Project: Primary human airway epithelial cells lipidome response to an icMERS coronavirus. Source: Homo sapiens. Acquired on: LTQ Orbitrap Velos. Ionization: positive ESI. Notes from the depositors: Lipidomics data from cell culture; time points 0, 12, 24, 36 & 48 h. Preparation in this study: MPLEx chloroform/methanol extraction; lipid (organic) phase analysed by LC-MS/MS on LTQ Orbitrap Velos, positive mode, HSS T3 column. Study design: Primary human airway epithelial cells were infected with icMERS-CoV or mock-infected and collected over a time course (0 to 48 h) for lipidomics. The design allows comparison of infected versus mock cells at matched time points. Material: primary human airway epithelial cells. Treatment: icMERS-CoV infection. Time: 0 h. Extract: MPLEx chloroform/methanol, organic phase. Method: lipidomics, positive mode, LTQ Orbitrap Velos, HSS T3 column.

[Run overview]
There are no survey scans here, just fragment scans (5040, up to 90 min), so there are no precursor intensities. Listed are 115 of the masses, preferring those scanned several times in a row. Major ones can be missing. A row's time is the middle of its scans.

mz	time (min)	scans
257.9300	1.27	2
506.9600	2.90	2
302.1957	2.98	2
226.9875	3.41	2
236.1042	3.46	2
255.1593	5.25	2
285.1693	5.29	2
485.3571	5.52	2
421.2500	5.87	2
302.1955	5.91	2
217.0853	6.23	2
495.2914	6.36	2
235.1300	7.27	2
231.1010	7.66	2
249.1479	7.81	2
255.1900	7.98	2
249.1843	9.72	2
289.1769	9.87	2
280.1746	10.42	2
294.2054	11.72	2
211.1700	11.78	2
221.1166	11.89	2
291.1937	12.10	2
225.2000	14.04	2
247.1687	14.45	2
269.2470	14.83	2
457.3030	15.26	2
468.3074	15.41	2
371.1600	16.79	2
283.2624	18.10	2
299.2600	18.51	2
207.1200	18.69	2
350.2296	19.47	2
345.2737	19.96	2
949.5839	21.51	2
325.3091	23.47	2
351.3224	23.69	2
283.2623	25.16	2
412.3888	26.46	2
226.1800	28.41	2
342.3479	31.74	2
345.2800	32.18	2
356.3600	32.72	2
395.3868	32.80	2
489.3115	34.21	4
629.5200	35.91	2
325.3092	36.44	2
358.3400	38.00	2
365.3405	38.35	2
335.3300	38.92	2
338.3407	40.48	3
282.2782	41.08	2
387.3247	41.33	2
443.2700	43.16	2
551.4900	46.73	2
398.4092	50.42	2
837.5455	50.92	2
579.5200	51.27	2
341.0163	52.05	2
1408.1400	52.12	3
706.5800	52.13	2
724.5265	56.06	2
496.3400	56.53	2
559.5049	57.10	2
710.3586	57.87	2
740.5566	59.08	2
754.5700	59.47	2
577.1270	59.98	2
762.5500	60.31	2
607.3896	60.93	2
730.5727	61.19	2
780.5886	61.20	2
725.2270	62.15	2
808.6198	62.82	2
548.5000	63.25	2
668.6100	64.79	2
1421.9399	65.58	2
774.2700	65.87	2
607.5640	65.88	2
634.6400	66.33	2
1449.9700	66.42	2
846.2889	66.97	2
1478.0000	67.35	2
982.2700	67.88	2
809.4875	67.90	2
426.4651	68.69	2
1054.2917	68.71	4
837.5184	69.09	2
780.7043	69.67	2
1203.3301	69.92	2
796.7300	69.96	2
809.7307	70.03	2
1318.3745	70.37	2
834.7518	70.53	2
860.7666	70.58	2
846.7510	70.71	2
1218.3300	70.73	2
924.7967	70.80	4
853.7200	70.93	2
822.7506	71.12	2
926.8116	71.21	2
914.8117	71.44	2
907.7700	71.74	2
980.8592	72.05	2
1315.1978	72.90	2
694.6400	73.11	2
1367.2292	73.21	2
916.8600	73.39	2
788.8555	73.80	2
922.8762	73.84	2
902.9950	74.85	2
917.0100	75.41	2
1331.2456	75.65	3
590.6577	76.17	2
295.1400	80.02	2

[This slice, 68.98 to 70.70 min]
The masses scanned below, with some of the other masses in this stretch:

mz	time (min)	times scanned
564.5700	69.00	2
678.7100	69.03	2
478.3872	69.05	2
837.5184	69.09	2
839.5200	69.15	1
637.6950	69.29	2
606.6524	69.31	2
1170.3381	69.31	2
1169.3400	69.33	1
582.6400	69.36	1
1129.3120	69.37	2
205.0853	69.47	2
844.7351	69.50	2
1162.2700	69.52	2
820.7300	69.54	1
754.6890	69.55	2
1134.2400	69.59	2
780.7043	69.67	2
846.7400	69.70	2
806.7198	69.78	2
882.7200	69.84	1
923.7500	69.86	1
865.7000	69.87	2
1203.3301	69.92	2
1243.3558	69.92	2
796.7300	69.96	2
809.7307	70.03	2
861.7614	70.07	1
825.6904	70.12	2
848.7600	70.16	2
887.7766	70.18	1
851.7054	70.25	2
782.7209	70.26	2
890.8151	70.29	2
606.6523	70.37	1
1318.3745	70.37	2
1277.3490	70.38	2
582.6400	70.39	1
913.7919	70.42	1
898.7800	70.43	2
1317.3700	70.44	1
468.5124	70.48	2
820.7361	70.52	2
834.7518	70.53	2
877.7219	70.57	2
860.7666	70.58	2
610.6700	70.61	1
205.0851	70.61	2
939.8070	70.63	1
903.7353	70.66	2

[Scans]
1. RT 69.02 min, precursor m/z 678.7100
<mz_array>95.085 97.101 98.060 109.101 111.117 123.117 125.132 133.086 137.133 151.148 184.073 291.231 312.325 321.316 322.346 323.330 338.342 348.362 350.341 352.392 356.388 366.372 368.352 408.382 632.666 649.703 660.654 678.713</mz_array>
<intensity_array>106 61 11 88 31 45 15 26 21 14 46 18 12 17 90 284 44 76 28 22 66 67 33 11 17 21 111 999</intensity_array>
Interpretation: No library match. Formula: undetermined. Fragments with one fitting formula: 137.133 C10H17+, 133.086 C6H13O3+, 125.132 C9H17+, 123.117 C9H15+, 111.117 C8H15+, 109.101 C8H13+, 97.101 C7H13+, 95.085 C7H11+.

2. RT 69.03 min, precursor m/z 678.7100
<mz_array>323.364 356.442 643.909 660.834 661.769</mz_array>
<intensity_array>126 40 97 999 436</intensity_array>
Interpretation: Reads as inorganic or metal-containing ion.

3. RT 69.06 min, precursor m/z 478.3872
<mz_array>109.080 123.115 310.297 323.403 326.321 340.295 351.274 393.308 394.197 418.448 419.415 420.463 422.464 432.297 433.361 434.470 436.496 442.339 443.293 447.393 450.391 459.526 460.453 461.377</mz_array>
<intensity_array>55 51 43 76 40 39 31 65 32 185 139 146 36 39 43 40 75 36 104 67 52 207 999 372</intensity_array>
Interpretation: The ion is C29H52NO4+. A better scan would help confirm this.

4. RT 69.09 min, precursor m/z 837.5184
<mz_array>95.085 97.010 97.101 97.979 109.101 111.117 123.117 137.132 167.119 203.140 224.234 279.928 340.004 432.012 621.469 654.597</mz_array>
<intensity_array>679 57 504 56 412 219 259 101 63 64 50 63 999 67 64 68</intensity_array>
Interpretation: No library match. Formula: undetermined. Fragments with one fitting formula: 137.132 C10H17+, 123.117 C9H15+, 111.117 C8H15+, 109.101 C8H13+, 97.101 C7H13+, 95.085 C7H11+.

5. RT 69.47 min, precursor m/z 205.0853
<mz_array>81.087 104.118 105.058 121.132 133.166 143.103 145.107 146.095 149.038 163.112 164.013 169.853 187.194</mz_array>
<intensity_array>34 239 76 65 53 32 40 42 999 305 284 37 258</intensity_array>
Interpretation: Tentative composition C12H13O3+. Some main peaks are unassigned, so the spectrum may be mixed.

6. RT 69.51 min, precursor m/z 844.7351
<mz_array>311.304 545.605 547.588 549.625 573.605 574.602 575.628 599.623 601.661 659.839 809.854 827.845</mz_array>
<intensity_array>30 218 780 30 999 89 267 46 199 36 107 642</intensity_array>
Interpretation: The ion is C53H98NO6+. A better scan would help confirm this.

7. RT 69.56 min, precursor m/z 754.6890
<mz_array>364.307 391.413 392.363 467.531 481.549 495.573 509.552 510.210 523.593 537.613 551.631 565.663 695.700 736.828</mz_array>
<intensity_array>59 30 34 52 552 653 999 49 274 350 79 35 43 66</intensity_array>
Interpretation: Tentative composition C46H92NO6+.

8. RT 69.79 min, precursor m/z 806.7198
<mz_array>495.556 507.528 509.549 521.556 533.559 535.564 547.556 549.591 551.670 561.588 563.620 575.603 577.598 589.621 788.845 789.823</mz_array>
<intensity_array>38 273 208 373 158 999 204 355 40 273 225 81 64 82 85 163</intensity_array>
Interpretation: The ion is C50H96NO6+. A better scan would help confirm this.

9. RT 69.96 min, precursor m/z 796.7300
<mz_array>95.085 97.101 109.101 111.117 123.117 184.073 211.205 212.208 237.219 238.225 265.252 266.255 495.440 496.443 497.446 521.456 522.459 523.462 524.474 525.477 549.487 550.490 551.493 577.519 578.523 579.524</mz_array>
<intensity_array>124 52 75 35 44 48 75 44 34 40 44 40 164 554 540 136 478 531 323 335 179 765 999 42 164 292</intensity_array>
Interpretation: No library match. Formula: undetermined. Fragments with one fitting formula: 109.101 C8H13+, 97.101 C7H13+, 95.085 C7H11+.

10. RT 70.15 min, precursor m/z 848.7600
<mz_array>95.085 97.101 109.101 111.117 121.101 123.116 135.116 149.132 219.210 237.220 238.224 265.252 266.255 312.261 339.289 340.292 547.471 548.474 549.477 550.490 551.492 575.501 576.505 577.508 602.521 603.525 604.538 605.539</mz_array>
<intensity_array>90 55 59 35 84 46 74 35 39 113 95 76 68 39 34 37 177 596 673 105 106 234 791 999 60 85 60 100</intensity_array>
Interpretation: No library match. Formula: undetermined. Fragments with one fitting formula: 135.116 C10H15+, 121.101 C9H13+, 109.101 C8H13+, 97.101 C7H13+, 95.085 C7H11+.

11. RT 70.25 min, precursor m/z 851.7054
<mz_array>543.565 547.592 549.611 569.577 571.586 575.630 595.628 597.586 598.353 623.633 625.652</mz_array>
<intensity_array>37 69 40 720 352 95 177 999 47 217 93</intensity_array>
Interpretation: The ion is C53H96NaO6+. A better scan would help confirm this.

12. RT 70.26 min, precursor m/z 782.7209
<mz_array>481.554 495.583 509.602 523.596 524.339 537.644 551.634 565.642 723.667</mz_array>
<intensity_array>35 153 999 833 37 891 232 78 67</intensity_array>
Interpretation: Tentative composition C48H96NO6+.

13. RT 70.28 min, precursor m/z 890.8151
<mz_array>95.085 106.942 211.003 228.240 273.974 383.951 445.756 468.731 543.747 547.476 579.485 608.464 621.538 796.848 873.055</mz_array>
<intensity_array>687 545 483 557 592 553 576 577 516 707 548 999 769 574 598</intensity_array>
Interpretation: Tentative composition C56H108NO6+.

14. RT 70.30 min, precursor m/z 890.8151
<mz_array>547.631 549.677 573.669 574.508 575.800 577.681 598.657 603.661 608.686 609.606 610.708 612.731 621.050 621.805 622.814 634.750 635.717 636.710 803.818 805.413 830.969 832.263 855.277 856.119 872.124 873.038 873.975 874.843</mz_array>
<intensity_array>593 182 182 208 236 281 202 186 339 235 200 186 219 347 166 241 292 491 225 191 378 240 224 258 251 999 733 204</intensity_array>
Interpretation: Tentative composition C56H108NO6+.

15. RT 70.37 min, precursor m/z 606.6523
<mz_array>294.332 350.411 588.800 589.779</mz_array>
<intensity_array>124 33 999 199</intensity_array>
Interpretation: Reads as inorganic or metal-containing ion. A better scan would help confirm this.

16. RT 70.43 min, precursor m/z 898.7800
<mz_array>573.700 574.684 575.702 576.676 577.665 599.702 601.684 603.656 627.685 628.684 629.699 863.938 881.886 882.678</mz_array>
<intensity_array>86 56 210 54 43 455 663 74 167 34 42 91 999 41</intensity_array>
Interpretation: Tentative composition C57H104NO6+. This ion alone may not settle the call.

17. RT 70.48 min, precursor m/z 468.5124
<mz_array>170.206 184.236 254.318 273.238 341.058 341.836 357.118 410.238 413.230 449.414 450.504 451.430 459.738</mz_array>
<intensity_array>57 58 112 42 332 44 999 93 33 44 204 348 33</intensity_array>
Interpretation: The ion is C31H66NO+. A better scan would help confirm this. Some main peaks are unassigned, so the spectrum may be mixed.

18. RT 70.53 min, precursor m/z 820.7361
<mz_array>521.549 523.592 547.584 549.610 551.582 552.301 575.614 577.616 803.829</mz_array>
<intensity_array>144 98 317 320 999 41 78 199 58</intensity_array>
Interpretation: Tentative composition C51H98NO6+. A better scan would help confirm this.

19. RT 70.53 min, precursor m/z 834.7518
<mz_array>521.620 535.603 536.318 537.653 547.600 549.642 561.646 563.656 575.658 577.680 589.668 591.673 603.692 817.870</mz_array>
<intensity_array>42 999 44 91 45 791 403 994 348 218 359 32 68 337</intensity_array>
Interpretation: Tentative composition C52H100NO6+.

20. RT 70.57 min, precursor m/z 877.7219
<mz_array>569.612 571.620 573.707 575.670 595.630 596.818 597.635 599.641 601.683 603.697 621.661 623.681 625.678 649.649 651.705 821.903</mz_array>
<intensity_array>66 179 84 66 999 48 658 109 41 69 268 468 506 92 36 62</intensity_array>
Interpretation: The ion is C55H98NaO6+. A better scan would help confirm this.

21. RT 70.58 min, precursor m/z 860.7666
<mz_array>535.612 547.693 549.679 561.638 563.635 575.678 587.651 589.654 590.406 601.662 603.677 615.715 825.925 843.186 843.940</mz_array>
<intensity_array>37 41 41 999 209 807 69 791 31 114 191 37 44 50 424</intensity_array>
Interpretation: Tentative composition C54H102NO6+.

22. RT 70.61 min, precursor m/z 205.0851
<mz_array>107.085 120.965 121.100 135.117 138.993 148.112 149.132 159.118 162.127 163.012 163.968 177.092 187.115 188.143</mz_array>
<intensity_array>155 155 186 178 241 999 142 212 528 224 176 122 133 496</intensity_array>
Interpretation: Tentative composition C12H13O3+. The call may need more than this one scan.

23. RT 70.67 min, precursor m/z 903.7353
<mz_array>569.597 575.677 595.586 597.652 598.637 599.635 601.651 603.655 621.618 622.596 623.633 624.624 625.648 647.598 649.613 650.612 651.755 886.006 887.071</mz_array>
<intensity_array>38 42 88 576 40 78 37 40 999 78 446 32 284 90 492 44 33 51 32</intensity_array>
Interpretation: Tentative composition C57H100NaO6+.
Peak assignments: 621.618 C41H81O3+; 623.633 C41H83O3+; 625.648 C41H85O3+; 647.598 C42H79O4+; 649.613 C42H81O4+

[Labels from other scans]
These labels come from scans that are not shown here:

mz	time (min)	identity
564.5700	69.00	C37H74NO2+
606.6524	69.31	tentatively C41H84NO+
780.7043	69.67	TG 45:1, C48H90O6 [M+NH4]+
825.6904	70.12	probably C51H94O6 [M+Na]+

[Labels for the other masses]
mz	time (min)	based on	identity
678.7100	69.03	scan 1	no label
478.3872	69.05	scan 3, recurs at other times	probably C29H52NO4+ (perhaps background, or a peak's tail)
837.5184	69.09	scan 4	no label
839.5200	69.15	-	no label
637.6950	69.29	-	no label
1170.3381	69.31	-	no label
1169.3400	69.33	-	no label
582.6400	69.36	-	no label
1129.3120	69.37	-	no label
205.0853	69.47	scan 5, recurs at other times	tentatively C12H13O3+ (the spectrum may be mixed) (perhaps background, or a peak's tail)
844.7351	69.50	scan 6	probably C53H98NO6+
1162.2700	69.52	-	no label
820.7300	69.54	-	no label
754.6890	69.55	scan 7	tentatively C46H92NO6+
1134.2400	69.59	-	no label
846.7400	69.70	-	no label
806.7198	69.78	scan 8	probably C50H96NO6+
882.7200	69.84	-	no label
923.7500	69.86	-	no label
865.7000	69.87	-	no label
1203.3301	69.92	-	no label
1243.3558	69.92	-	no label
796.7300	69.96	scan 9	no label
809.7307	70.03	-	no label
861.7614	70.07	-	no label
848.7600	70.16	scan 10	no label
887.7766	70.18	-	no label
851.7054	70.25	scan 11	probably C53H96NaO6+
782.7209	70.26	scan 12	tentatively C48H96NO6+
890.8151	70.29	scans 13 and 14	tentatively C56H108NO6+
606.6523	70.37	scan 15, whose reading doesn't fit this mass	no label
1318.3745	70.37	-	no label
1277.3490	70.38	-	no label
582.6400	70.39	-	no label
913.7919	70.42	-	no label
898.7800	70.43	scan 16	tentatively C57H104NO6+
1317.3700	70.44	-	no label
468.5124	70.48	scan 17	probably C31H66NO+ (the spectrum may be mixed)
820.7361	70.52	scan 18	tentatively C51H98NO6+
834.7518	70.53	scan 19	tentatively C52H100NO6+
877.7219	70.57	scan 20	probably C55H98NaO6+
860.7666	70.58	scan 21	tentatively C54H102NO6+
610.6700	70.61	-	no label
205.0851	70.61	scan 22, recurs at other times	tentatively C12H13O3+ (perhaps background, or a peak's tail)
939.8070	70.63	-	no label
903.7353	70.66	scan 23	tentatively C57H100NaO6+